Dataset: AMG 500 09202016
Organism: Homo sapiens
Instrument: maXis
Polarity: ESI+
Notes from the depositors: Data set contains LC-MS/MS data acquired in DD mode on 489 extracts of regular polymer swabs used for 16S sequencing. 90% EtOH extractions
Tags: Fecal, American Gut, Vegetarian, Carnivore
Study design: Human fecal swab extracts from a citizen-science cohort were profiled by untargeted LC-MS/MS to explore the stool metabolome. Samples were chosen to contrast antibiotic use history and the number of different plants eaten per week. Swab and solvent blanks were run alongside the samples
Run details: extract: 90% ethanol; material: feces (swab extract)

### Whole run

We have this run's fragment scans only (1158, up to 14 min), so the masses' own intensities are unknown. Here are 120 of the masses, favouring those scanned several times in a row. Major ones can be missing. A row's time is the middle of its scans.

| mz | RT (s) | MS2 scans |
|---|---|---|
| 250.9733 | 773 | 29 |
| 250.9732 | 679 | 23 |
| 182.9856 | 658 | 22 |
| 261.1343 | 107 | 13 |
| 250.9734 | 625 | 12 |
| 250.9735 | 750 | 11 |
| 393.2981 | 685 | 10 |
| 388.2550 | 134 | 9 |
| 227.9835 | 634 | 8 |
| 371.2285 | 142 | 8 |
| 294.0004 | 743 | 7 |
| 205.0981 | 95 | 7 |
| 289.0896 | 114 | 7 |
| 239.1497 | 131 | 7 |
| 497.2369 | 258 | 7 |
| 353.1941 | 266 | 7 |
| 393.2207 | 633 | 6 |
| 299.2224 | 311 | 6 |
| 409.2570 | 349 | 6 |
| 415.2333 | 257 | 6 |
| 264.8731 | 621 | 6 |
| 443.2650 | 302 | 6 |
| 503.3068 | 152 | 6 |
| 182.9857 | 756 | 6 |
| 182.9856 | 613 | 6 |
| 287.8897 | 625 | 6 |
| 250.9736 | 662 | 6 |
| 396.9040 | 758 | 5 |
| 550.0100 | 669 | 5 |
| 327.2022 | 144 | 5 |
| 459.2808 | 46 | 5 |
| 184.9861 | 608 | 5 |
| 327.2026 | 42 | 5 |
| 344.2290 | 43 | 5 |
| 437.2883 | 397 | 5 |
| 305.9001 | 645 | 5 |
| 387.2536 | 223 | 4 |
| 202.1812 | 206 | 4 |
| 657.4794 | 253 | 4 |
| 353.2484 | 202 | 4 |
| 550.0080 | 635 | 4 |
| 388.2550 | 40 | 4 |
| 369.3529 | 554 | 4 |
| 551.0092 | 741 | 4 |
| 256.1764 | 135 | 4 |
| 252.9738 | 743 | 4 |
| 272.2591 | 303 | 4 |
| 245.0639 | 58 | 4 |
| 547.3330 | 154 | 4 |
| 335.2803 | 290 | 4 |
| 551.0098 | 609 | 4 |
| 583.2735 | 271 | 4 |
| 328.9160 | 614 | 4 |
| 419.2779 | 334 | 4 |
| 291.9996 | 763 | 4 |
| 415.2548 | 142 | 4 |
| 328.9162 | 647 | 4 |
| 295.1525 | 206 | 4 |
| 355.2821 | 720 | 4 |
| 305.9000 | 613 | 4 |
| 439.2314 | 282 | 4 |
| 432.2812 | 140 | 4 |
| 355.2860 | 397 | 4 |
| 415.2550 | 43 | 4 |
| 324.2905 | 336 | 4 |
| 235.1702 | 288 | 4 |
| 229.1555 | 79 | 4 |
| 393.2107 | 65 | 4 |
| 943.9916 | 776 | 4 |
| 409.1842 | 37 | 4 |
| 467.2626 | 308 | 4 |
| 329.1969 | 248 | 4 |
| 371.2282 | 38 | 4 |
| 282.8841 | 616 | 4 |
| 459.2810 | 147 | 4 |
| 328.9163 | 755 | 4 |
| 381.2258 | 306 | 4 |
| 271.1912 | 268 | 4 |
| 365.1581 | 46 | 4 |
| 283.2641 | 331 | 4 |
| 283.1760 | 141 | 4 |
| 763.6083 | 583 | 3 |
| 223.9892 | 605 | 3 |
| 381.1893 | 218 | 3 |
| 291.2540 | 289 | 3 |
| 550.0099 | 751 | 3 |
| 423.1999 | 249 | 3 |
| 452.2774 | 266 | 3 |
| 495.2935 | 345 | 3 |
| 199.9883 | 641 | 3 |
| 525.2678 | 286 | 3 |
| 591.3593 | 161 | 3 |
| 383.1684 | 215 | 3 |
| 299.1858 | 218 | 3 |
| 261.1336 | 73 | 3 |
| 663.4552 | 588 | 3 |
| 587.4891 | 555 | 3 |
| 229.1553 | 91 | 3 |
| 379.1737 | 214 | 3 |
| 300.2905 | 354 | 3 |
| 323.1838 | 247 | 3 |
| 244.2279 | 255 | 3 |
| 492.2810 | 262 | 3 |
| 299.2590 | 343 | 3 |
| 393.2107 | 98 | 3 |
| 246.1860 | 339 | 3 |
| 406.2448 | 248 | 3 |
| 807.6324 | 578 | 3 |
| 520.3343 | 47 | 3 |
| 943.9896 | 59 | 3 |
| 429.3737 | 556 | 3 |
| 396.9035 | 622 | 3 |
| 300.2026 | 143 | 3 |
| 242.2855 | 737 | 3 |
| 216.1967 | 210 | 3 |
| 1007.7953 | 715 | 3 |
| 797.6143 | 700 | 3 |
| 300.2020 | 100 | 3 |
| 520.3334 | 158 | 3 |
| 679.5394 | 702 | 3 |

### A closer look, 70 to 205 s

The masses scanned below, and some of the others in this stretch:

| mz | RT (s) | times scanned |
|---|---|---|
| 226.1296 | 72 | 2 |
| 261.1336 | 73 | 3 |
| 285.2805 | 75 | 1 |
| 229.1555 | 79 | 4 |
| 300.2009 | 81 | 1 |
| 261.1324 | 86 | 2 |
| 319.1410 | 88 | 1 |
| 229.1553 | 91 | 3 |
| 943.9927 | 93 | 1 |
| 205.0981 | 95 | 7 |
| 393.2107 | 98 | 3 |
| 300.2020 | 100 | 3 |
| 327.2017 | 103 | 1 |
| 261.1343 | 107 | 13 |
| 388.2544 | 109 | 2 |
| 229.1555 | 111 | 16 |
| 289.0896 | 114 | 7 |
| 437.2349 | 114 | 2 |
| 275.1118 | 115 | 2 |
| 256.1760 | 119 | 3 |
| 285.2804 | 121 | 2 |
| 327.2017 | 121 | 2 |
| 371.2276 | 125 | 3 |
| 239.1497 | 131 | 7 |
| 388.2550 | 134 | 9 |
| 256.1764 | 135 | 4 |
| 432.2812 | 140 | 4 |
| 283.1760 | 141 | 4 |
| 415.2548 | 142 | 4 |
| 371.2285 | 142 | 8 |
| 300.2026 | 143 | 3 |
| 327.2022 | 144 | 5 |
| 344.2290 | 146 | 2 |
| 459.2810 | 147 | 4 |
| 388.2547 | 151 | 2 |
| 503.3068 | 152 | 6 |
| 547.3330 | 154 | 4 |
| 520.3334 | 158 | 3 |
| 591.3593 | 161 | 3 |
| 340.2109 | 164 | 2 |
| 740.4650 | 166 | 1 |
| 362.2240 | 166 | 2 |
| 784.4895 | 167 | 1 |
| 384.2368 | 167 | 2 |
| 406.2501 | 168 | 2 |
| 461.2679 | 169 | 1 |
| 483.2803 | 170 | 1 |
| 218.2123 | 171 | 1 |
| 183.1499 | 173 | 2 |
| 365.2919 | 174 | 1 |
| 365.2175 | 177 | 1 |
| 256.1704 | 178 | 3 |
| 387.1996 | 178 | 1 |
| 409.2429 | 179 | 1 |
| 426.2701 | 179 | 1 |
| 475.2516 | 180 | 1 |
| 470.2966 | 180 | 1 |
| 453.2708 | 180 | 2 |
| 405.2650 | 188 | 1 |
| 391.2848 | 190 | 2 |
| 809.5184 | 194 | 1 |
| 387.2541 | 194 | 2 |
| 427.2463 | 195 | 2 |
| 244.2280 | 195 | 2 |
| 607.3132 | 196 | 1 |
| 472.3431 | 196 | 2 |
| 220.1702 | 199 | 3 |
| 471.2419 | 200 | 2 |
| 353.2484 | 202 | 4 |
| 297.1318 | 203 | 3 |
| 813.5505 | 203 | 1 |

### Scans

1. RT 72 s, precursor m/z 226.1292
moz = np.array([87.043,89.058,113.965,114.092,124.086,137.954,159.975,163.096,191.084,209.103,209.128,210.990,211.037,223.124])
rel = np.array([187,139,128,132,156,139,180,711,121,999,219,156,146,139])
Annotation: Tentative composition C8H20NO6+.
Fragment ions: m/z 114.092 C6H12NO+; m/z 163.096 C7H15O4+; m/z 209.103 C8H17O6+

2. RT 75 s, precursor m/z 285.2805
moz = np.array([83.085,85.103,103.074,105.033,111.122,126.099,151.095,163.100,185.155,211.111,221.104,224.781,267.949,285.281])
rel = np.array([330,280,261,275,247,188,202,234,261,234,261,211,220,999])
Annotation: Tentative composition C18H37O2+. This scan alone may not settle the call. Some main peaks are unassigned, so the spectrum may be mixed.

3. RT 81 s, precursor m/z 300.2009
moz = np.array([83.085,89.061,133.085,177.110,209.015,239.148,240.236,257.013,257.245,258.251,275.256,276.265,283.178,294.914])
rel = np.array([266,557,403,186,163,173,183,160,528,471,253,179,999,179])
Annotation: Formula: undetermined. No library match.

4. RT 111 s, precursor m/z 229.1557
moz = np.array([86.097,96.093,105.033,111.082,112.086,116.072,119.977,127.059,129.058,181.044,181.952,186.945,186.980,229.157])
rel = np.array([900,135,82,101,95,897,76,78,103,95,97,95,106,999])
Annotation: Likely formula C11H20N2O3 ([M+H]+, ion C11H21N2O3+). Class: Carboxylic acids and derivatives.
Ranked candidates for C11H20N2O3 [M+H]+: Leucylproline, CC(C)CC(N)C(=O)N1CCCC1C(=O)O 0.21; H-Ile-Pro-OH, CCC(C)C(N)C(=O)N1CCCC1C(=O)O 0.13; something else 0.66
Fragment ions: m/z 86.097 C5H12N+; m/z 105.033 C7H5O+; m/z 116.072 C5H10NO2+; m/z 129.058 C9H7N+•; m/z 229.157 precursor

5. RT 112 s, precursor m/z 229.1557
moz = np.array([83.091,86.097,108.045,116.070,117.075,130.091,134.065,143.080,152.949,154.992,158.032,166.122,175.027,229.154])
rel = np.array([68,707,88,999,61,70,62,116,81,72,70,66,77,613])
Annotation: Likely formula C11H20N2O3 ([M+H]+, ion C11H21N2O3+). Class: Carboxylic acids and derivatives.
Ranked candidates for C11H20N2O3 [M+H]+: H-Ile-Pro-OH, CCC(C)C(N)C(=O)N1CCCC1C(=O)O 0.08; Leucylproline, CC(C)CC(N)C(=O)N1CCCC1C(=O)O 0.08; something else 0.84
Fragment ions: m/z 86.097 C5H12N+; m/z 108.045 C6H6NO+; m/z 116.070 C5H10NO2+; m/z 166.122 C10H16NO+; m/z 229.154 precursor

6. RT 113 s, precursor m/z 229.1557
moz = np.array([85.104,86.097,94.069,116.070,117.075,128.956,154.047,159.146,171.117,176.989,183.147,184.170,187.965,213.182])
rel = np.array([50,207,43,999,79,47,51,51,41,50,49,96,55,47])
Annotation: Likely formula C11H20N2O3 ([M+H]+, ion C11H21N2O3+).

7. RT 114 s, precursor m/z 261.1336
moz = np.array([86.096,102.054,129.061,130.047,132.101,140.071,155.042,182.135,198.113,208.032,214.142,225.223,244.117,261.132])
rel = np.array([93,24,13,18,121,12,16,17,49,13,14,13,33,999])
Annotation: Small ions: 140.071 C7H10NO2+. Formula: undetermined. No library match.

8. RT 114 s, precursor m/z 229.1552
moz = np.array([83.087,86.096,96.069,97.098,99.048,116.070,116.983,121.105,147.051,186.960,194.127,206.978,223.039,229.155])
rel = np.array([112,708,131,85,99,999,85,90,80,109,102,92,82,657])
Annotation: Likely formula C11H20N2O3 ([M+H]+, ion C11H21N2O3+). Class: Carboxylic acids and derivatives. This scan alone may not settle the call.
Ranked candidates for C11H20N2O3 [M+H]+: H-Ile-Pro-OH, CCC(C)C(N)C(=O)N1CCCC1C(=O)O 0.07; Leucylproline, CC(C)CC(N)C(=O)N1CCCC1C(=O)O 0.07; something else 0.86
Fragment ions: m/z 83.087 C6H11+; m/z 86.096 C5H12N+; m/z 116.070 C5H10NO2+; m/z 229.155 precursor

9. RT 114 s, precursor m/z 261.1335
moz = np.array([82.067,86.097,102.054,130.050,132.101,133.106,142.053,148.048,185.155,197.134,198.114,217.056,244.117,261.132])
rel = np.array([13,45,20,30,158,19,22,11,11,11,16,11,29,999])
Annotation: Small ions: 86.097 C5H12N+. Often a marker: 86.097 (leucine or isoleucine immonium); isomers are possible. Formula: undetermined. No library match.

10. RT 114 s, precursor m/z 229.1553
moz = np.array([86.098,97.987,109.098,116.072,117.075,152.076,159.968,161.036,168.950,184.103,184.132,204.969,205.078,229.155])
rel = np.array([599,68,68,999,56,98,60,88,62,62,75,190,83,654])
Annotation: Likely formula C11H20N2O3 ([M+H]+, ion C11H21N2O3+). Class: Carboxylic acids and derivatives. This scan alone may not settle the call.
Ranked candidates for C11H20N2O3 [M+H]+: Leucylproline, CC(C)CC(N)C(=O)N1CCCC1C(=O)O 0.11; H-Ile-Pro-OH, CCC(C)C(N)C(=O)N1CCCC1C(=O)O 0.10; something else 0.79
Fragment ions: m/z 97.987 C3NO3+; m/z 116.072 C5H10NO2+; m/z 229.155 precursor

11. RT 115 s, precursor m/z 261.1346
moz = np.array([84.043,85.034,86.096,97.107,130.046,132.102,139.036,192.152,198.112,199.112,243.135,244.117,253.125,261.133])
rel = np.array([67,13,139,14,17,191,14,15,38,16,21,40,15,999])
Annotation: Small ions: 132.102 C6H14NO2+. Formula: undetermined. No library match.

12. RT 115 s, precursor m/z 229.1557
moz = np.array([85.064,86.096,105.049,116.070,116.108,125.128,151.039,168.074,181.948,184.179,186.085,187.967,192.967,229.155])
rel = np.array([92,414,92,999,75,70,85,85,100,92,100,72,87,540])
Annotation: Likely formula C11H20N2O3 ([M+H]+, ion C11H21N2O3+). Class: Carboxylic acids and derivatives. This scan alone may not settle the call.
Ranked candidates for C11H20N2O3 [M+H]+: H-Ile-Pro-OH, CCC(C)C(N)C(=O)N1CCCC1C(=O)O 0.28; Leucylproline, CC(C)CC(N)C(=O)N1CCCC1C(=O)O 0.18; something else 0.54
Fragment ions: m/z 85.064 C5H9O+; m/z 86.096 C5H12N+; m/z 116.070 C5H10NO2+; m/z 116.108 C6H14NO+; m/z 229.155 precursor

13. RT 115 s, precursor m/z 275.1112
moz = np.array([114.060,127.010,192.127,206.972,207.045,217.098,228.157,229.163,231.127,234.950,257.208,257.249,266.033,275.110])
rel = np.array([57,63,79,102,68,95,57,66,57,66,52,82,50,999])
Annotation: Tentative composition C10H20NaO7+. Another ion of the same compound would help confirm this.

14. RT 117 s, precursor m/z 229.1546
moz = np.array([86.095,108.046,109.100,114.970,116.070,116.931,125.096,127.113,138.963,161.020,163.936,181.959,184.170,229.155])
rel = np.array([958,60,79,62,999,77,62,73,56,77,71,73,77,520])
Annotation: Likely formula C11H20N2O3 ([M+H]+, ion C11H21N2O3+). Class: Carboxylic acids and derivatives. This scan alone may not settle the call.
Ranked candidates for C11H20N2O3 [M+H]+: H-Ile-Pro-OH, CCC(C)C(N)C(=O)N1CCCC1C(=O)O 0.28; Leucylproline, CC(C)CC(N)C(=O)N1CCCC1C(=O)O 0.18; something else 0.54
Fragment ions: m/z 109.100 C8H13+; m/z 116.070 C5H10NO2+; m/z 125.096 C8H13O+; m/z 127.113 C8H15O+; m/z 229.155 precursor

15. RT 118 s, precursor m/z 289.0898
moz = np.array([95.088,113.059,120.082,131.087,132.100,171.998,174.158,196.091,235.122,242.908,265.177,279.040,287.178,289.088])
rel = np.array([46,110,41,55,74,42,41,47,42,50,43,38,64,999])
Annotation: Small ions: 131.087 C10H11+. Formula: undetermined. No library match.

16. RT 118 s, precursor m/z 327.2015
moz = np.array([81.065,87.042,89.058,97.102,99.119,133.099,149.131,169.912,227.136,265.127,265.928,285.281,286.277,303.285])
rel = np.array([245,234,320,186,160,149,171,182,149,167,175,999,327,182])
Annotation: Tentative composition C14H31O8+. Some main peaks are unassigned, so the spectrum may be mixed.

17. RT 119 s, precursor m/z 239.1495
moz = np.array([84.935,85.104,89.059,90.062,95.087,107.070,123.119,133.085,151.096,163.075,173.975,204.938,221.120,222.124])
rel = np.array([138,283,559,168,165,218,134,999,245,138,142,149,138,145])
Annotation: Composition C10H23O6+; not identified further. This scan alone may not settle the call.

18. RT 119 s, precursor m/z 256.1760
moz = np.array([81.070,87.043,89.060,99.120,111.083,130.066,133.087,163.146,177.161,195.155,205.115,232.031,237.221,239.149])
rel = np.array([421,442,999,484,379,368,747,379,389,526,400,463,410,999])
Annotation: Tentative composition C10H26NO6+. Some main peaks are unassigned, so the spectrum may be mixed.

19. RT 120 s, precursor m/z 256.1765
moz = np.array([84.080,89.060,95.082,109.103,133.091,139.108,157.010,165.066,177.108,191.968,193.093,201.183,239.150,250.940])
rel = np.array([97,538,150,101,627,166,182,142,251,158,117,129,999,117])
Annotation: Tentative composition C10H26NO6+. This scan alone may not settle the call. Some main peaks are unassigned, so the spectrum may be mixed.

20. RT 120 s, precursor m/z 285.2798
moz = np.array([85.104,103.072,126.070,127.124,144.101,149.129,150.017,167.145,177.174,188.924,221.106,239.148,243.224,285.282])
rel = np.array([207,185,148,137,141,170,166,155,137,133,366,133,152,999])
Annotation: Formula: undetermined. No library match.

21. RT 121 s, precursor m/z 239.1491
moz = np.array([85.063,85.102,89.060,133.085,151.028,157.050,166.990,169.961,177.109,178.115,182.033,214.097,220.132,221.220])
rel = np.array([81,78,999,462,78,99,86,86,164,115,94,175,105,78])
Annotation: Tentatively pentaethylene glycol, OCCOCCOCCOCCOCCO or a related isomer (C10H22O6, [M+H]+).

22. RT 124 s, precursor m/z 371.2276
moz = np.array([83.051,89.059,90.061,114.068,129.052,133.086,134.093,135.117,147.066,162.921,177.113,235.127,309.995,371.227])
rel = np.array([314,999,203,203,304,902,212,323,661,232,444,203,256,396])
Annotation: Tentative composition C16H35O9+. This scan alone may not settle the call.

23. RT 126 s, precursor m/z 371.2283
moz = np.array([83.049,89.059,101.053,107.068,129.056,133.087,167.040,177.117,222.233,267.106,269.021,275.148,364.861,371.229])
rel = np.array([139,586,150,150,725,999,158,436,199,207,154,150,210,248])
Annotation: Tentative composition C16H35O9+. Some main peaks are unassigned, so the spectrum may be mixed.

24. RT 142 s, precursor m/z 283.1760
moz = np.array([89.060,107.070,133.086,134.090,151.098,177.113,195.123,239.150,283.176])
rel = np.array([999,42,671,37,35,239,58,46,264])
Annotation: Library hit: Hexaethylene glycol; C12H26O7; [M+H]+; C(COCCO)OCCOCCOCCOCCO.
Fragment ions: m/z 89.060 C4H9O2+; m/z 133.086 C6H13O3+; m/z 151.098 C6H15O4+; m/z 177.113 C8H17O4+; m/z 195.123 C8H19O5+; m/z 239.150 C10H23O6+; m/z 283.176 precursor

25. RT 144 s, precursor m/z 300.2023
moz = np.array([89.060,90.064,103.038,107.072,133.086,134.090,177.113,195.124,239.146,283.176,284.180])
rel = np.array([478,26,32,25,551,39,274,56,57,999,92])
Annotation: Comes out with scan 24, and together they fit one molecule, C12H26O7, as [M+H]+ there and [M+NH4]+ here. Hexaethylene glycol, OCCOCCOCCOCCOCCOCCO; C12H26O7, [M+NH4]+. No standard was run.
Ranked candidates for C12H26O7 [M+NH4]+: Hexaethylene glycol, OCCOCCOCCOCCOCCOCCO 0.94; something else 0.06
Fragment ions: m/z 89.060 C4H9O2+; m/z 133.086 C6H13O3+; m/z 195.124 C8H19O5+; m/z 283.176 C12H27O7+

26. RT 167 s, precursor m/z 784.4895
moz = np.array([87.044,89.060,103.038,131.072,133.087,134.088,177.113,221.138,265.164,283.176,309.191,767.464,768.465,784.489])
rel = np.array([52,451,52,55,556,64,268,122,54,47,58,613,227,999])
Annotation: Likely HO-PEG17-OH, OCCOCCOCCOCCOCCOCCOCCOCCOCCOCCOCCOCCOCCOCCOCCOCCOCCO (C34H70O18, [M+NH4]+).
Ranked candidates for C34H70O18 [M+NH4]+: HO-PEG17-OH, OCCOCCOCCOCCOCCOCCOCCOCCOCCOCCOCCOCCOCCOCCOCCOCCOCCO 0.79; something else 0.21
Fragment ions: m/z 87.044 C4H7O2+; m/z 89.060 C4H9O2+; m/z 103.038 C4H7O3+; m/z 133.087 C6H13O3+; m/z 177.113 C8H17O4+; m/z 221.138 C10H21O5+; m/z 265.164 C12H25O6+; m/z 283.176 C12H27O7+; m/z 309.191 C14H29O7+; m/z 767.464 C34H71O18+; m/z 784.489 precursor

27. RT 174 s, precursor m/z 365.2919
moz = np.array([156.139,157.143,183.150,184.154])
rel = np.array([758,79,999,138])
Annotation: Composition C20H37N4O2+; not identified further.
Fragment ions: m/z 156.139 C9H18NO+; m/z 183.150 C10H19N2O+

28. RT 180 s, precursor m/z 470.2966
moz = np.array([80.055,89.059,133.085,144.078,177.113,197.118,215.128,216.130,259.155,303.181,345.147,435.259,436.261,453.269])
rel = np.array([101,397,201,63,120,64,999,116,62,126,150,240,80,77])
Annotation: Likely formula C21H40O10 ([M+NH4]+, ion C21H44NO10+).
Ranked candidates for C21H40O10 [M+NH4]+: O=C(O)CCCCCCCC(=O)OCCOCCOCCOCCOCCOCCO (in silico) 0.17; something else 0.83
Fragment ions: m/z 89.059 C4H9O2+; m/z 177.113 C8H17O4+; m/z 197.118 C11H17O3+; m/z 215.128 C11H19O4+; m/z 435.259 C21H39O9+

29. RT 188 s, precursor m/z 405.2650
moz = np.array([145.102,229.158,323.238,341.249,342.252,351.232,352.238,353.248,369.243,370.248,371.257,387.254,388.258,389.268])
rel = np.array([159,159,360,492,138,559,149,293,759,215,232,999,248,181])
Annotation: C24H36O5, [M+H]+: 3a-7,12-diketo-cholanic-acid or an isomer (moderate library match). C(C)(CCC(=O)O)C1CCC2C3C(=O)CC4CC(O)CCC4(C)C3CC(=O)C12C.
Fragment ions: m/z 145.102 C11H13+; m/z 229.158 C16H21O+; m/z 323.238 C23H31O+; m/z 341.249 C23H33O2+; m/z 351.232 C24H31O2+; m/z 369.243 C24H33O3+; m/z 387.254 C24H35O4+

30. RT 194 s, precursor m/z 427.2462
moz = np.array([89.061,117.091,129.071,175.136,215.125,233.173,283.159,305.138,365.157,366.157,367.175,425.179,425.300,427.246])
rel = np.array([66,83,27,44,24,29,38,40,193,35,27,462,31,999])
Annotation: Tentative composition C24H36NaO5+. Another ion of the same compound would help confirm this.

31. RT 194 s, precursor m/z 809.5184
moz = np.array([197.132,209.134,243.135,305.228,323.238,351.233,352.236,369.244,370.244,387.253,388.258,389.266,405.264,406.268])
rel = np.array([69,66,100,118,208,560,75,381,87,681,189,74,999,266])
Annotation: Composition C48H73O10+; not identified further.
Fragment ions: m/z 209.134 C16H17+; m/z 305.228 C23H29+; m/z 323.238 C23H31O+; m/z 351.233 C24H31O2+; m/z 369.244 C24H33O3+; m/z 387.253 C24H35O4+; m/z 405.264 C24H37O5+

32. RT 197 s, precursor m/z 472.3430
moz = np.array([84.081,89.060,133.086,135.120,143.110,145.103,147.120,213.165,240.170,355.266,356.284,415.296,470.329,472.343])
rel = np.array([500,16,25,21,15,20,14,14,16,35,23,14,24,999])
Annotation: Tentative composition C29H46NO4+.
Fragment ions: m/z 84.081 C5H10N+; m/z 472.343 precursor

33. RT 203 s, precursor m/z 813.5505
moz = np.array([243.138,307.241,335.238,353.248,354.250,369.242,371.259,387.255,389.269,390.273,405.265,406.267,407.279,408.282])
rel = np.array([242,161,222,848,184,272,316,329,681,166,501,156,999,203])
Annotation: Composition C48H77O10+; not identified further. Class: Steroids and steroid derivatives.
Fragment ions: m/z 243.138 C16H19O2+; m/z 335.238 C24H31O+; m/z 353.248 C24H33O2+; m/z 369.242 C24H33O3+; m/z 371.259 C24H35O3+; m/z 387.255 C24H35O4+; m/z 389.269 C24H37O4+; m/z 405.265 C24H37O5+; m/z 407.279 C24H39O5+

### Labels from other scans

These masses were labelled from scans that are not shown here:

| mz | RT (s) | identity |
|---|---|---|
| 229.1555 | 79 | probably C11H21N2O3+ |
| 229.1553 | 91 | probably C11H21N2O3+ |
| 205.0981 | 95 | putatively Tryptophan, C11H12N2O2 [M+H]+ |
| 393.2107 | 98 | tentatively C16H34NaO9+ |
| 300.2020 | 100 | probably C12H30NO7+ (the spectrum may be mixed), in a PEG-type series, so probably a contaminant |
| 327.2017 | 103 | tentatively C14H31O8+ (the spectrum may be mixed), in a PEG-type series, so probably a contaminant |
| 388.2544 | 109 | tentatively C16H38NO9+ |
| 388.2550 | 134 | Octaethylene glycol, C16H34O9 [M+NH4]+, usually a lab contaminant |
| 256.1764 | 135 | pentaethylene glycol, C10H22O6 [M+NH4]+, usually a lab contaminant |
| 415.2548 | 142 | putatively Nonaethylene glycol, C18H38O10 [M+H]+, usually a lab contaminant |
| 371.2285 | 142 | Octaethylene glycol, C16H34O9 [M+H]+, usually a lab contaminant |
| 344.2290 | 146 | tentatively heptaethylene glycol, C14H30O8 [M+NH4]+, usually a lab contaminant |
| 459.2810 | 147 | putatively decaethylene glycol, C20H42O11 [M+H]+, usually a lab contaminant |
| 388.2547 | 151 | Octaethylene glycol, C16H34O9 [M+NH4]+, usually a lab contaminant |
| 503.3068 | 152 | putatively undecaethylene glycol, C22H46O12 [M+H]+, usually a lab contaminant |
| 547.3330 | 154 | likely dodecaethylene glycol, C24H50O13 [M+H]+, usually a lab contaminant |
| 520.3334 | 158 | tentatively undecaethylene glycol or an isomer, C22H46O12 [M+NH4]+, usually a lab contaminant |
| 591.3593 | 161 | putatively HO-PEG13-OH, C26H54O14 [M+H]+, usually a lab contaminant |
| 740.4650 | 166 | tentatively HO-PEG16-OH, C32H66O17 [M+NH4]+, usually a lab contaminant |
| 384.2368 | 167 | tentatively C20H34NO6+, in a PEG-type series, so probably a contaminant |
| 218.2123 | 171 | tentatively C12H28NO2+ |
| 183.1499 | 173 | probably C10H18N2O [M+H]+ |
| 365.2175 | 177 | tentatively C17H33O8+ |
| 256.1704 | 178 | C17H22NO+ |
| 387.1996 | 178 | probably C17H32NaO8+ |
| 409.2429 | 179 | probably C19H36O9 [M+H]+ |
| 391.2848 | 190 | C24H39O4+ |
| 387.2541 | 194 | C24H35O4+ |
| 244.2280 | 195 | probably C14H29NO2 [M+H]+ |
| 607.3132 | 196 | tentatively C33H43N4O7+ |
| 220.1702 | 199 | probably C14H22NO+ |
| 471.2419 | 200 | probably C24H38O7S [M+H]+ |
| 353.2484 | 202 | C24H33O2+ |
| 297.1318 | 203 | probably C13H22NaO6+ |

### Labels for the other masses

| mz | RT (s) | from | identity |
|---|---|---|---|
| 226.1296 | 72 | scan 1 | tentatively C8H20NO6+ |
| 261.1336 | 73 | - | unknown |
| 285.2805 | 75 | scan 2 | tentatively C18H37O2+ (the spectrum may be mixed) |
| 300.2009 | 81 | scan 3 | unknown |
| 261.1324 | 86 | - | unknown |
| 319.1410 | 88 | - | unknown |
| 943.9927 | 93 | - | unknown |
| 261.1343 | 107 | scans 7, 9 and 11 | unknown |
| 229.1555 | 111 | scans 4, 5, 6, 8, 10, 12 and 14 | probably C11H20N2O3 [M+H]+ |
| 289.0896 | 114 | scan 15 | unknown |
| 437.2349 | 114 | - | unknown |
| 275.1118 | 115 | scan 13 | tentatively C10H20NaO7+ |
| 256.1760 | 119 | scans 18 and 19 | tentatively C10H26NO6+ (the spectrum may be mixed), in a PEG-type series, so probably a contaminant |
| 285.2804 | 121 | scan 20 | unknown |
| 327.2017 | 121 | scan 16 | tentatively C14H31O8+ (the spectrum may be mixed), in a PEG-type series, so probably a contaminant |
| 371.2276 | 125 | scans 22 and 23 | tentatively C16H35O9+, in a PEG-type series, so probably a contaminant |
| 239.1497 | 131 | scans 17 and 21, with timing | probably [M+H]+ of the molecule that gives 256.1764 (pentaethylene glycol), usually a lab contaminant |
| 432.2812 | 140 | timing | probably [M+NH4]+ of the molecule that gives 415.2548 (putatively Nonaethylene glycol), usually a lab contaminant |
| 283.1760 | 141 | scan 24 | putatively Hexaethylene glycol, C12H26O7 [M+H]+, usually a lab contaminant |
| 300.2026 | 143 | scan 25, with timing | probably [M+NH4]+ of the molecule that gives 283.1760 (putatively Hexaethylene glycol), usually a lab contaminant |
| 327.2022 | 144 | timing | probably [M+H]+ of the molecule that gives 344.2290 (tentatively heptaethylene glycol), usually a lab contaminant |
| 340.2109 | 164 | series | likely an ethoxylated polymer, in a series 44.026 Da apart in neutral mass |
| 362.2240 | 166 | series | likely an ethoxylated polymer, in a series 44.026 Da apart in neutral mass |
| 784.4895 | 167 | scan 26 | likely HO-PEG17-OH, C34H70O18 [M+NH4]+, usually a lab contaminant |
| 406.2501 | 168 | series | likely an ethoxylated polymer, in a series 44.026 Da apart in neutral mass |
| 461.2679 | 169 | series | likely an ethoxylated polymer, in a series 44.026 Da apart in neutral mass |
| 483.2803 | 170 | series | likely an ethoxylated polymer, in a series 44.026 Da apart in neutral mass |
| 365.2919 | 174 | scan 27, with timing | probably [2M+H]+ of the molecule that gives 183.1499 (C10H18N2O) |
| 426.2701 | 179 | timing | probably [M+NH4]+ of the molecule that gives 409.2429 (C19H36O9) |
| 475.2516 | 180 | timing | probably [M+Na]+ of the molecule that gives 470.2966 (C21H40O10) |
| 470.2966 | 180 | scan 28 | probably C21H40O10 [M+NH4]+ |
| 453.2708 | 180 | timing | probably [M+H]+ of the molecule that gives 470.2966 (C21H40O10) |
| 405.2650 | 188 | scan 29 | tentatively 3a-7,12-diketo-cholanic-acid or an isomer, C24H36O5 [M+H]+ |
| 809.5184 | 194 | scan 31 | C48H73O10+ |
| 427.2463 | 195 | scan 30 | tentatively C24H36NaO5+ |
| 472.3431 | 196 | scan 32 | tentatively C29H46NO4+ |
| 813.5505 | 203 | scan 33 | C48H77O10+ |

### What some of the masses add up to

- At 135 s, 2 masses probably come from one molecule, pentaethylene glycol (C10H22O6), usually a lab contaminant: 256.1764 [M+NH4]+ and 239.1497 [M+H]+.
- At 141 s, 2 masses probably come from one molecule, putatively Hexaethylene glycol (C12H26O7), usually a lab contaminant: 283.1760 [M+H]+ and 300.2026 [M+NH4]+.
- At 142 s, 2 masses probably come from one molecule, putatively Nonaethylene glycol (C18H38O10), usually a lab contaminant: 415.2548 [M+H]+ and 432.2812 [M+NH4]+.
- At 146 s, 2 masses probably come from one molecule, tentatively heptaethylene glycol (C14H30O8), usually a lab contaminant: 344.2290 [M+NH4]+ and 327.2022 [M+H]+.
- At 173 s, 2 masses probably come from one molecule, C10H18N2O: 183.1499 [M+H]+ and 365.2919 [2M+H]+.
- At 179 s, 2 masses probably come from one molecule, C19H36O9: 409.2429 [M+H]+ and 426.2701 [M+NH4]+.
- At 180 s, 3 masses probably come from one molecule, C21H40O10: 470.2966 [M+NH4]+, 453.2708 [M+H]+ and 475.2516 [M+Na]+.